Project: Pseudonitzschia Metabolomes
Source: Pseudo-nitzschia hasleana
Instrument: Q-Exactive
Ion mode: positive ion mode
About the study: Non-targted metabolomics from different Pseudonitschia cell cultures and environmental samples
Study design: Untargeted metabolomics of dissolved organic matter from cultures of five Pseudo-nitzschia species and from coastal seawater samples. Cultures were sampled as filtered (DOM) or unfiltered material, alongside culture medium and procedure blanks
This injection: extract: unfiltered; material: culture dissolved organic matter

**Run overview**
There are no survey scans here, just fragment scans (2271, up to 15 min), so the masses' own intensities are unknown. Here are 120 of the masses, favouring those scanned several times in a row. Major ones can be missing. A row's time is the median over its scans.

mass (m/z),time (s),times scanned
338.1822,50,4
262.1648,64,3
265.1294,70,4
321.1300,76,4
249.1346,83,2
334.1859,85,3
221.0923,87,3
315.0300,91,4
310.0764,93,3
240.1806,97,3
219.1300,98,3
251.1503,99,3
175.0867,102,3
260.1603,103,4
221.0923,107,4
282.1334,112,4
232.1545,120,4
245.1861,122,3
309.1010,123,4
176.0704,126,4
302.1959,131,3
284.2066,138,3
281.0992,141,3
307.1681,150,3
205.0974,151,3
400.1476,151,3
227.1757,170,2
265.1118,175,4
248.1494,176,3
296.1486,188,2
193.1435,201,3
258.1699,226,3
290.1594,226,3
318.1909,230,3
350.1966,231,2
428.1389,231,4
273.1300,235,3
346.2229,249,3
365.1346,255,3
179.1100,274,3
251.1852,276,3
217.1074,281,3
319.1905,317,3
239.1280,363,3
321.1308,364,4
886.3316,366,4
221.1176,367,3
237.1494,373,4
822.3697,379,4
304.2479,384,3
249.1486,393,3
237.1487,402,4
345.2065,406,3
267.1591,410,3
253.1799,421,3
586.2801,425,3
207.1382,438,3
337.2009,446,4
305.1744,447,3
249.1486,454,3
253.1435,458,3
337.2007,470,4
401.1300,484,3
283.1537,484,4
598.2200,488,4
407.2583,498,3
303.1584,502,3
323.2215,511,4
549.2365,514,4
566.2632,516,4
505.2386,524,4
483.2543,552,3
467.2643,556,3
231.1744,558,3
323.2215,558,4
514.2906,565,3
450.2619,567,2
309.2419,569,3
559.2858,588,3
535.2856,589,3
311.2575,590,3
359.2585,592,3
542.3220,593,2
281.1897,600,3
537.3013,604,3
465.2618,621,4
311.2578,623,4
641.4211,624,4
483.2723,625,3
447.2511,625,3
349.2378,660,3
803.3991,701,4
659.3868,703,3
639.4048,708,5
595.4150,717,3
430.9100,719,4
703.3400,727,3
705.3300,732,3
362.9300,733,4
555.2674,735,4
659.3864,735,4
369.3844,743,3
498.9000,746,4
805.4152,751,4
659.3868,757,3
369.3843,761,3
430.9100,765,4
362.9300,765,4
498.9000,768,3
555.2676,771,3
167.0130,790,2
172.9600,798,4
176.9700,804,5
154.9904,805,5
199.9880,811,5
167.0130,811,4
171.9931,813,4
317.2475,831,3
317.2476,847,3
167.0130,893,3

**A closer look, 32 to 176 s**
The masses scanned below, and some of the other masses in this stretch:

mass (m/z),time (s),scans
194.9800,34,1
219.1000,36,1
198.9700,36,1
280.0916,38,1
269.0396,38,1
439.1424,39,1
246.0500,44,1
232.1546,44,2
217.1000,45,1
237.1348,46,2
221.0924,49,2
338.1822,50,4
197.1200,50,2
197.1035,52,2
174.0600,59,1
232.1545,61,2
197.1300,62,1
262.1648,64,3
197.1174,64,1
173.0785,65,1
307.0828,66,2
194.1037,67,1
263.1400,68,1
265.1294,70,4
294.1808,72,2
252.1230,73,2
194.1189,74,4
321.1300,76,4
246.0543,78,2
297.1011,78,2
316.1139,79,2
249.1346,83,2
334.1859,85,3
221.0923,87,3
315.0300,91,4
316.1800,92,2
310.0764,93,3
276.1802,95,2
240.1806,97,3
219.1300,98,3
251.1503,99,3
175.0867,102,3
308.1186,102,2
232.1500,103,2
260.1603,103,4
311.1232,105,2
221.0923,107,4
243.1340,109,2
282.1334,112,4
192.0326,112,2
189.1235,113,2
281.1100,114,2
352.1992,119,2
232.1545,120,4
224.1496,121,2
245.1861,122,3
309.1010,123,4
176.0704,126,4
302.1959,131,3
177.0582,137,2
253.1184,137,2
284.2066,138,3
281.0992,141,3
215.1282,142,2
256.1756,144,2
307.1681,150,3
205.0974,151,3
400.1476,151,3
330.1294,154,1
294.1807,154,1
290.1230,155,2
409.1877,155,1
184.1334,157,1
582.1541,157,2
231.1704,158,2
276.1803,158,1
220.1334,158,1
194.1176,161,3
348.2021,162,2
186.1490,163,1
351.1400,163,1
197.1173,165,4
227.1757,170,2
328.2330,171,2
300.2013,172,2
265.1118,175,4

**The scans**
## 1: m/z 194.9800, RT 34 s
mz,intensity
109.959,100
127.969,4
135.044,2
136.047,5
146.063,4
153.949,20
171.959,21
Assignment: Likely inorganic or metal-containing ion. (p = 0.80)

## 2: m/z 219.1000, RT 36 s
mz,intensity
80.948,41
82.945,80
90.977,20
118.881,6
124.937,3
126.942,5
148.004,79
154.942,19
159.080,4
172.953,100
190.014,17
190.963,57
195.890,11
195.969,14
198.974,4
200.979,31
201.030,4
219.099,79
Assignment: Ion formula C11H16NaO3+; adduct and structure open. This ion alone may not settle the call. Much of the strong signal is not assigned to this ion.

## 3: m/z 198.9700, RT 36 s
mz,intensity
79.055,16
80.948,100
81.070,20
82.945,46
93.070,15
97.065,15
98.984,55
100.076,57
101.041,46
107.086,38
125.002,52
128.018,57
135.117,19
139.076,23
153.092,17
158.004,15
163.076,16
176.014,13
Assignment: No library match. No confident formula.

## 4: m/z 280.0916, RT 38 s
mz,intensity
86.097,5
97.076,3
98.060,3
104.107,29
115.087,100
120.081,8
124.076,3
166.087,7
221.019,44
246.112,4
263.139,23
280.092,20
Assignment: Ion formula C8H20NNaO6P+; adduct and structure open. A better scan would help confirm this.

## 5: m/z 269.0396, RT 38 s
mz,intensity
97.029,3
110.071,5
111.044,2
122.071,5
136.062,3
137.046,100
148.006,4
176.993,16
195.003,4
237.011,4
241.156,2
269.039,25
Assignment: Tentative composition C6H15NaO8P+. This ion alone may not settle the call.

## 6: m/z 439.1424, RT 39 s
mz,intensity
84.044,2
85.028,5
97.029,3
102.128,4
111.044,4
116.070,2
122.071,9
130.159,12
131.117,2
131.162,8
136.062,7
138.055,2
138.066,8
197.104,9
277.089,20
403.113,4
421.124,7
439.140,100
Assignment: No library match. No confident formula. Mass differences fit C6H10O5 to 277.089. Small ions: 138.066 C6H8N3O+, 138.055 C7H8NO2+, 136.062 C5H6N5+, 130.159 C8H20N+, 122.071 C6H8N3+, 116.070 C5H10NO2+, 111.044 C6H7O2+, 102.128 C6H16N+, 97.029 C5H5O2+, 85.028 C4H5O2+, 84.044 C4H6NO+. Often a marker: 136.062 (protonated adenine); isomers are possible.

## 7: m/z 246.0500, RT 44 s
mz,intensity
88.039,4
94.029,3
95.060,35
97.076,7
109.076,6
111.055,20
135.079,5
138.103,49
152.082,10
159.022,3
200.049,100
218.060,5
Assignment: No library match. No confident formula. Small ions: 111.055 C5H7N2O+, 95.060 C5H7N2+.

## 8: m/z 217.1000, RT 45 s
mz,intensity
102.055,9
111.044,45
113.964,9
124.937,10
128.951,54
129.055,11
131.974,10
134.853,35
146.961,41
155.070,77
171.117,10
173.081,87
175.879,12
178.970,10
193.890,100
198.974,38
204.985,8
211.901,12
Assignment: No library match. No confident formula. Small ions: 111.044 C6H7O2+, 102.055 C4H8NO2+.

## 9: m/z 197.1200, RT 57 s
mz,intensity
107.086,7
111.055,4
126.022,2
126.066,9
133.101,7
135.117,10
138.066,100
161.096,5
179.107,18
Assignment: Ion formula C11H17O3+; adduct and structure open.

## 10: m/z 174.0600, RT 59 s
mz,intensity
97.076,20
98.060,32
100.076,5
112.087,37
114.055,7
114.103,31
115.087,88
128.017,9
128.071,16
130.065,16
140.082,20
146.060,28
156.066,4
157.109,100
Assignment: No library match. No confident formula. Small ions: 128.071 C6H10NO2+, 114.055 C5H8NO2+, 98.060 C5H8NO+.

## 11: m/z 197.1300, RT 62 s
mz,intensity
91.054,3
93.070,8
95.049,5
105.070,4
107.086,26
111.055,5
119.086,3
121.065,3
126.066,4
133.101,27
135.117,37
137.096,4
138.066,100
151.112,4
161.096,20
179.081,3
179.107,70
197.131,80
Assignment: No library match. No confident formula. Small ions: 135.117 C10H15+, 133.101 C10H13+, 107.086 C8H11+, 93.070 C7H9+.

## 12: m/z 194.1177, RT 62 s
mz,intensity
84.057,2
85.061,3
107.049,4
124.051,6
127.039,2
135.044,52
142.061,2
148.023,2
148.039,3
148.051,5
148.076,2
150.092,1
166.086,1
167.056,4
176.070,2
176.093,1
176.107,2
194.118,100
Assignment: Ion formula C11H16NO2+; adduct and structure open. A better scan would help confirm this. (p = 0.98).
Annotated peaks: 194.118 C11H16NO2+ precursor; 176.107 C11H14NO+ (loss of H2O); 135.044 C8H7O2+ (loss of C3H9N); 107.049 C7H7O+ (loss of C4H9NO)

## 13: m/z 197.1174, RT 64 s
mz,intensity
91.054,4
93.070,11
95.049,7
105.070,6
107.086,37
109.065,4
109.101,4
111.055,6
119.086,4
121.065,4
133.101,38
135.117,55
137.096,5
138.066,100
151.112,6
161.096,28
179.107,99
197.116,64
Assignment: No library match. No confident formula. Mass differences fit H2O to 179.107, 2 H2O to 161.096, CH2O2 + H2O to 133.101. Small ions: 151.112 C10H15O+, 138.066 C6H8N3O+, 137.096 C9H13O+, 135.117 C10H15+, 133.101 C10H13+, 107.086 C8H11+, 105.070 C8H9+, 95.049 C6H7O+, 93.070 C7H9+.

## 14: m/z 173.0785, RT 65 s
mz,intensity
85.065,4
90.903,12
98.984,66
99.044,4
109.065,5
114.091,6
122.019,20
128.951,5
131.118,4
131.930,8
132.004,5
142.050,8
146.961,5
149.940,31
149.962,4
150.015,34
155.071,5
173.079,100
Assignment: Tentative composition C6H14NaO4+. A better scan would help confirm this. Much of the strong signal is not assigned to this ion.

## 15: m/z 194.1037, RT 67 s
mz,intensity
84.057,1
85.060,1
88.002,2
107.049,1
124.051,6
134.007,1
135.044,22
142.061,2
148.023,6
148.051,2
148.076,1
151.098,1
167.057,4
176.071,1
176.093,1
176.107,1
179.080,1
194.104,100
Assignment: C8H12N5O+; most likely C8H11N5O as [M+H]+. No structure assigned.

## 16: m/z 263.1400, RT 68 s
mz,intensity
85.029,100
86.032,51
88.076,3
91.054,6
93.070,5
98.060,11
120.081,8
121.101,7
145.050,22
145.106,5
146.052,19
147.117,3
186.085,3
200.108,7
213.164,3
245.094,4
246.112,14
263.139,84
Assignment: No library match. No confident formula. Small ions: 121.101 C9H13+, 120.081 C8H10N+, 98.060 C5H8NO+, 91.054 C7H7+, 85.029 C4H5O2+.

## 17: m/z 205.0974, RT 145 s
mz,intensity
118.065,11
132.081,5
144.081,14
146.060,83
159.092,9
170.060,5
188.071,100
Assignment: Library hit: Tryptophan; C11H12N2O2; [M+H]+; NC(Cc1c[nH]c2ccccc12)C(=O)O. Alternative with the same formula: O=C(O)CNCc1c[nH]c2ccccc12.
Annotated peaks: 188.071 C11H10NO2+ (loss of NH3); 170.060 C11H8NO+ (loss of H2O + NH3); 159.092 C10H11N2+ (loss of CH2O2); 146.060 C9H8NO+ (loss of C2H5NO); 144.081 C10H10N+ (loss of CH3NO2); 132.081 C9H10N+ (loss of C2H3NO2); 118.065 C8H8N+ (loss of C3H5NO2)

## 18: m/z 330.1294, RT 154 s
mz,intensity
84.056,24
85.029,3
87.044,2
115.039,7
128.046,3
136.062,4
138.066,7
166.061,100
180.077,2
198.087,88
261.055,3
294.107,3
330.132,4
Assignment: C13H20N3O7+; most likely C13H19N3O7 as [M+H]+. No structure assigned. (p = 0.99). Class: Pyrimidine nucleosides.
Annotated peaks: 330.132 C13H20N3O7+ precursor; 198.087 C8H12N3O3+; 166.061 C7H8N3O2+; 138.066 C6H8N3O+; 115.039 C5H7O3+; 84.056 C3H6N3+
Chance of each structure for C13H19N3O7 [M+H]+: COC(=O)CCC(=O)c1ncn(C2OC(CO)C(O)C2O)c1N (in silico) (0.12); something else (0.88)

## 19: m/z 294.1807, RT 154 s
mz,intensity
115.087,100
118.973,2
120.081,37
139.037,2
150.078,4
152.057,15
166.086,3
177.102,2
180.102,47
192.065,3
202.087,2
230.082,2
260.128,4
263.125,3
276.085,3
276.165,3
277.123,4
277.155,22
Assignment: The ion is best explained as C15H24N3O3+.
Annotated peaks: 277.155 C15H21N2O3+ (loss of NH3); 180.102 C10H14NO2+; 152.057 C7H8N2O2+•; 120.081 C8H10N+; 115.087 C5H11N2O+

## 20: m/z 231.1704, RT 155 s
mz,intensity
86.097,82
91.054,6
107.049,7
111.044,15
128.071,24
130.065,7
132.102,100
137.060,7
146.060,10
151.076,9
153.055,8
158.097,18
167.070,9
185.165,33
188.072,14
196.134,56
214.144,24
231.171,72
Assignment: C11H23N2O3+; most likely C11H22N2O3 as [M+H]+. No structure assigned. (p = 0.84).
Annotated peaks: 231.171 C11H23N2O3+ precursor; 214.144 C11H20NO3+ (loss of NH3); 196.134 C11H18NO2+ (loss of H2O + NH3); 185.165 C10H21N2O+ (loss of CH2O2); 132.102 C6H14NO2+ (loss of C5H9NO); 128.071 C6H10NO2+; 111.044 C6H7O2+; 107.049 C7H7O+; 91.054 C7H7+; 86.097 C5H12N+

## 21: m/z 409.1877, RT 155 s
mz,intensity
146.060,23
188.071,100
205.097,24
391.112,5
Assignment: Appears at about the same time as scan 17, and the two masses fit one molecule, C11H12N2O2, as [M+H]+ there and [2M+H]+ here. That would make the ion C22H25N4O4+.
Annotated peaks: 205.097 C11H13N2O2+; 188.071 C11H10NO2+; 146.060 C9H8NO+

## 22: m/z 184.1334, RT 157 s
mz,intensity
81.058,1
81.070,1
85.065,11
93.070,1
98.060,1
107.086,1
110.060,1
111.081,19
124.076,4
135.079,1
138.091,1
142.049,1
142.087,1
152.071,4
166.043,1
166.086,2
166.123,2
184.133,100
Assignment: Ion formula C10H18NO2+; adduct and structure open. (p = 1.00).
Annotated peaks: 184.133 C10H18NO2+ precursor; 166.123 C10H16NO+ (loss of H2O); 142.087 C7H12NO2+ (loss of C3H6); 138.091 C8H12NO+ (loss of C2H6O); 124.076 C7H10NO+ (loss of C3H8O); 111.081 C7H11O+ (loss of C3H7NO); 110.060 C6H8NO+ (loss of C4H10O); 107.086 C8H11+ (loss of C2H7NO2); 98.060 C5H8NO+ (loss of C5H10O); 93.070 C7H9+ (loss of C3H9NO2); 85.065 C5H9O+ (loss of C5H9NO); 81.070 C6H9+

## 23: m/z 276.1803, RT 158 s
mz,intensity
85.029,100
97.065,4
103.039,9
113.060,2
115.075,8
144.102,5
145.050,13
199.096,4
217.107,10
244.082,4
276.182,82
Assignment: Lipid: CAR 6:0;O (C13H25NO5, [M+H]+).
Annotated peaks: 276.182 C13H26NO5+ precursor; 217.107 C10H17O5+ (loss of C3H9N); 199.096 C10H15O4+; 145.050 C6H9O4+; 144.102 C7H14NO2+; 115.075 C6H11O2+; 103.039 C4H7O3+; 85.029 C4H5O2+

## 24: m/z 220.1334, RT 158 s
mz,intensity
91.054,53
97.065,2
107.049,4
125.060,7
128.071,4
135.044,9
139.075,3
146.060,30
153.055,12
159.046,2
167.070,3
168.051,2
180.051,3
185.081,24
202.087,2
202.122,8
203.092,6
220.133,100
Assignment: C13H18NO2+; most likely C13H17NO2 as [M+H]+. No structure assigned. (p = 0.96).
Annotated peaks: 220.133 C13H18NO2+ precursor; 202.122 C13H16NO+ (loss of H2O); 146.060 C9H8NO+ (loss of C4H10O); 139.075 C8H11O2+ (loss of C5H7N); 135.044 C8H7O2+ (loss of C5H11N); 128.071 C6H10NO2+ (loss of C7H8); 125.060 C7H9O2+ (loss of C6H9N); 107.049 C7H7O+; 91.054 C7H7+
Chance of each structure for C13H17NO2 [M+H]+: Encyprate, CCOC(=O)N(Cc1ccccc1)C1CC1 (0.33); 1-benzylpiperidine-4-carboxylic acid, O=C(O)C1CCN(Cc2ccccc2)CC1 (0.07); CC1(O)CCN(Cc2ccccc2)CC1=O (in silico) (0.03); something else (0.57)

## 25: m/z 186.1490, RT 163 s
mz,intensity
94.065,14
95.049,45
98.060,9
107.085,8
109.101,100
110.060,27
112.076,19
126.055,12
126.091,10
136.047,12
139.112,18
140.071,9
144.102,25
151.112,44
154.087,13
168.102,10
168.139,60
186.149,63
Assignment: Ion formula C10H20NO2+; adduct and structure open. (p = 1.00).
Annotated peaks: 186.149 C10H20NO2+ precursor; 168.139 C10H18NO+ (loss of H2O); 151.112 C10H15O+ (loss of H2O + NH3); 144.102 C7H14NO2+ (loss of C3H6); 139.112 C9H15O+ (loss of CH5NO); 126.091 C7H12NO+ (loss of C3H8O); 112.076 C6H10NO+ (loss of C4H10O); 109.101 C8H13+ (loss of C2H7NO2); 107.085 C8H11+; 98.060 C5H8NO+ (loss of C5H12O); 95.049 C6H7O+; 94.065 C6H8N+

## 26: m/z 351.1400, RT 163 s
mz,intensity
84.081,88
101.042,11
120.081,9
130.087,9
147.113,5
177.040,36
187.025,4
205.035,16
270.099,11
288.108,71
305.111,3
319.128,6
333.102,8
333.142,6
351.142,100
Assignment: C14H27N2O4S2+; most likely C14H26N2O4S2 as [M+H]+. No structure assigned. (p = 0.92).
Annotated peaks: 351.142 C14H27N2O4S2+ precursor; 288.108 C13H22NO2S2+ (loss of CH5NO2); 270.099 C13H20NOS2+; 205.035 C8H13O2S2+; 187.025 C8H11OS2+; 177.040 C7H13OS2+; 147.113 C6H15N2O2+; 130.087 C6H12NO2+; 120.081 C8H10N+; 101.042 C5H9S+; 84.081 C5H10N+

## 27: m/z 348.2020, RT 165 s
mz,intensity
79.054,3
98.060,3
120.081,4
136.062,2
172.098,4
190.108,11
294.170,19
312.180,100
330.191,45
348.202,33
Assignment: C16H30NO7+; most likely C16H29NO7 as [M+H]+. No structure assigned. (p = 0.93).
Annotated peaks: 348.202 C16H30NO7+ precursor; 330.191 C16H28NO6+ (loss of H2O); 312.180 C16H26NO5+ (loss of 2 H2O); 294.170 C16H24NO4+ (loss of 3 H2O); 190.108 C8H16NO4+

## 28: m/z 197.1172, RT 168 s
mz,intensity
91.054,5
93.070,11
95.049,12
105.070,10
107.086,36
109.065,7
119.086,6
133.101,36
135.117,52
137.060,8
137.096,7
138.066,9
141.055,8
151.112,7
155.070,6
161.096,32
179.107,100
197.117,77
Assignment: Loliolide, C11H16O3, [M+H]+, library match (level 2). SMILES CC1(C)CC(O)CC2(C)OC(=O)C=C12. Belongs to Benzofurans.
Annotated peaks: 197.117 C11H17O3+ precursor; 179.107 C11H15O2+ (loss of H2O); 161.096 C11H13O+ (loss of 2 H2O); 151.112 C10H15O+ (loss of CH2O2); 137.096 C9H13O+ (loss of C2H4O2); 137.060 C8H9O2+ (loss of C3H8O); 135.117 C10H15+ (loss of CH2O3); 133.101 C10H13+ (loss of CH2O2 + H2O); 119.086 C9H11+ (loss of C2H6O3); 109.065 C7H9O+ (loss of C4H8O2); 107.086 C8H11+ (loss of C3H6O3); 105.070 C8H9+ (loss of C3H8O3); 95.049 C6H7O+; 93.070 C7H9+; 91.054 C7H7+

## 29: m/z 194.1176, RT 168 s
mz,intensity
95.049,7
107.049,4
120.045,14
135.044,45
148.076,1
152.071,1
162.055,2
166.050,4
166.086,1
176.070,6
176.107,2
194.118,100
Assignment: Ion formula C11H16NO2+; adduct and structure open. (p = 1.00).
Annotated peaks: 194.118 C11H16NO2+ precursor; 176.107 C11H14NO+ (loss of H2O); 135.044 C8H7O2+ (loss of C3H9N); 120.045 C7H6NO+ (loss of C4H10O); 107.049 C7H7O+ (loss of C4H9NO); 95.049 C6H7O+ (loss of C5H9NO)
Chance of each structure: isoproterenol, CC(C)NCC(O)c1ccc(O)c(O)c1 as [M+H-H2O]+ (0.14); 2-phenyl-2-(propan-2-ylamino)acetic acid, CC(C)NC(C(=O)O)c1ccccc1 as [M+H]+ (0.06); (4-carboxyphenyl)methyl-trimethylazanium, C[N+](C)(C)Cc1ccc(C(=O)O)cc1 as [M]+ (0.05); 2-phenyl-2-(propylamino)acetic acid, CCCNC(C(=O)O)c1ccccc1 as [M+H]+ (0.04); something else (0.71)

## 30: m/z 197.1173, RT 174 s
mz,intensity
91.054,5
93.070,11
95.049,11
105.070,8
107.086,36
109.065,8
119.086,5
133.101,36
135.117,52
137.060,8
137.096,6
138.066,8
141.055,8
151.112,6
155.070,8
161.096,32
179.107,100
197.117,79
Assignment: [M+H]+ of Loliolide (C11H16O3); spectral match. CC1(C)CC(O)CC2(C)OC(=O)C=C12. (Benzofurans).
Annotated peaks: 197.117 C11H17O3+ precursor; 179.107 C11H15O2+ (loss of H2O); 161.096 C11H13O+ (loss of 2 H2O); 151.112 C10H15O+ (loss of CH2O2); 137.096 C9H13O+ (loss of C2H4O2); 137.060 C8H9O2+ (loss of C3H8O); 135.117 C10H15+ (loss of CH2O3); 133.101 C10H13+ (loss of CH2O2 + H2O); 119.086 C9H11+ (loss of C2H6O3); 109.065 C7H9O+ (loss of C4H8O2); 107.086 C8H11+ (loss of C3H6O3); 105.070 C8H9+ (loss of C3H8O3); 95.049 C6H7O+; 93.070 C7H9+; 91.054 C7H7+

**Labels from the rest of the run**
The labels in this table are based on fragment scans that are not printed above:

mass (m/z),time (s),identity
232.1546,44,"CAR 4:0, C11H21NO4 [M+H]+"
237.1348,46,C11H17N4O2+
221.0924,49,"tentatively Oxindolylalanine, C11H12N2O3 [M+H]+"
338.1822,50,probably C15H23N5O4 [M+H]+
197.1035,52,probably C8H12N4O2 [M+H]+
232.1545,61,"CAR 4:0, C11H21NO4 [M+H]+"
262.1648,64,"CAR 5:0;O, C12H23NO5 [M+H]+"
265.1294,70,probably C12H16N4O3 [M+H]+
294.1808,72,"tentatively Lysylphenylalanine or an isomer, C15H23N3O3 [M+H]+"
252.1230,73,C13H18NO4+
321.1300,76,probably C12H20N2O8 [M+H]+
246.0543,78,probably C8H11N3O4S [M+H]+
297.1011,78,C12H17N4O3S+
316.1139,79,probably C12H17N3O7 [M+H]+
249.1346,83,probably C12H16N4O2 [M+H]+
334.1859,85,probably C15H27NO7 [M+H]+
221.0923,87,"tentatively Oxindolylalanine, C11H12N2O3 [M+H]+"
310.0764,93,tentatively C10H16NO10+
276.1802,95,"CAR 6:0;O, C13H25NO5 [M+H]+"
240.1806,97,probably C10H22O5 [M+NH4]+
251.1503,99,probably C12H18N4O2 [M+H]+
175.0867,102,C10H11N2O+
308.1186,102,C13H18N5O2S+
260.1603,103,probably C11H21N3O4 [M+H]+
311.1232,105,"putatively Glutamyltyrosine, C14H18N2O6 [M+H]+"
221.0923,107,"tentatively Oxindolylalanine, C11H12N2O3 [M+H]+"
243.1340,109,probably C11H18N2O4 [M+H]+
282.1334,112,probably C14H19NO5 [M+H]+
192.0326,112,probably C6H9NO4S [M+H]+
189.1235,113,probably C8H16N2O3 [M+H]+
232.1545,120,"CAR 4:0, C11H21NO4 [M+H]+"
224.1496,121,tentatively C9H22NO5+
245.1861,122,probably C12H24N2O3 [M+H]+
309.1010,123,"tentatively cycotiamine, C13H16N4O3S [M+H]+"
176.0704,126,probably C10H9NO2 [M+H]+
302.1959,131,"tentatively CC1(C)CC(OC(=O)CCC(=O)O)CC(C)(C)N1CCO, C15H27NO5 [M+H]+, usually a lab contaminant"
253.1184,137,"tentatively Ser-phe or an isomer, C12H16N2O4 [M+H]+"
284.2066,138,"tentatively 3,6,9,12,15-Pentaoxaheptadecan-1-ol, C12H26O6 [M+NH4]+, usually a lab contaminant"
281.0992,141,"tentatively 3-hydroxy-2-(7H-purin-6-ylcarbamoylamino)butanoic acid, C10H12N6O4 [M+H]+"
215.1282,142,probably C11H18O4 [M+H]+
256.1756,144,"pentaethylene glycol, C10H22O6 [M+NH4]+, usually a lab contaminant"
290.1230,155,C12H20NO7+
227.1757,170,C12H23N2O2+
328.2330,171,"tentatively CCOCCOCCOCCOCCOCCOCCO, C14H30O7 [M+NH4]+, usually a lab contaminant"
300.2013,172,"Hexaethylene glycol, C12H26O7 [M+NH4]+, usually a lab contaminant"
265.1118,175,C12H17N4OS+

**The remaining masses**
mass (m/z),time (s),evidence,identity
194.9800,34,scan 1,probably an inorganic or metal-containing ion
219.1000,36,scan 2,probably C11H16NaO3+ (the spectrum may be mixed)
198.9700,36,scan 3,no label
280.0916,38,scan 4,probably C8H20NNaO6P+
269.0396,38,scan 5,tentatively C6H15NaO8P+
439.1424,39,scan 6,no label
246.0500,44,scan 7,no label
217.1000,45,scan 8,no label
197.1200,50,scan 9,probably C11H17O3+
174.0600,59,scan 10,no label
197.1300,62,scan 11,no label
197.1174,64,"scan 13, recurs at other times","no label (perhaps background, or a peak's tail)"
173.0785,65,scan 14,tentatively C6H14NaO4+ (the spectrum may be mixed)
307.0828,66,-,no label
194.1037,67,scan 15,probably C8H11N5O [M+H]+
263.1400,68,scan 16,no label
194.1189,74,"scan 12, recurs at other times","probably C11H16NO2+ (perhaps background, or a peak's tail)"
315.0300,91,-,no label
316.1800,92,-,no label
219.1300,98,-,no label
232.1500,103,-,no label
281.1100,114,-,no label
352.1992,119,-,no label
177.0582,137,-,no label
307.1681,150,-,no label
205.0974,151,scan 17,"putatively Tryptophan or an isomer, C11H12N2O2 [M+H]+"
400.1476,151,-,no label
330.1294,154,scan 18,probably C13H19N3O7 [M+H]+
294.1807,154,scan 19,C15H24N3O3+
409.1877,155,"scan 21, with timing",probably [2M+H]+ of the molecule that gives 205.0974 (putatively Tryptophan or an isomer)
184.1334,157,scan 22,C10H18NO2+
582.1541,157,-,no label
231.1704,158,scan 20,probably C11H22N2O3 [M+H]+
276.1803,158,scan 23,"CAR 6:0;O, C13H25NO5 [M+H]+"
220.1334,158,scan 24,probably C13H17NO2 [M+H]+
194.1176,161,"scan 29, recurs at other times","C11H16NO2+ (perhaps background, or a peak's tail)"
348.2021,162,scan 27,probably C16H29NO7 [M+H]+
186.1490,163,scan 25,C10H20NO2+
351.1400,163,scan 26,probably C14H26N2O4S2 [M+H]+
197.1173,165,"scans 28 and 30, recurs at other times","putatively Loliolide, C11H16O3 [M+H]+ (perhaps background, or a peak's tail)"

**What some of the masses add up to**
- At 151 s, 2 masses probably come from one molecule, putatively Tryptophan or an isomer (C11H12N2O2): 205.0974 [M+H]+ and 409.1877 [2M+H]+.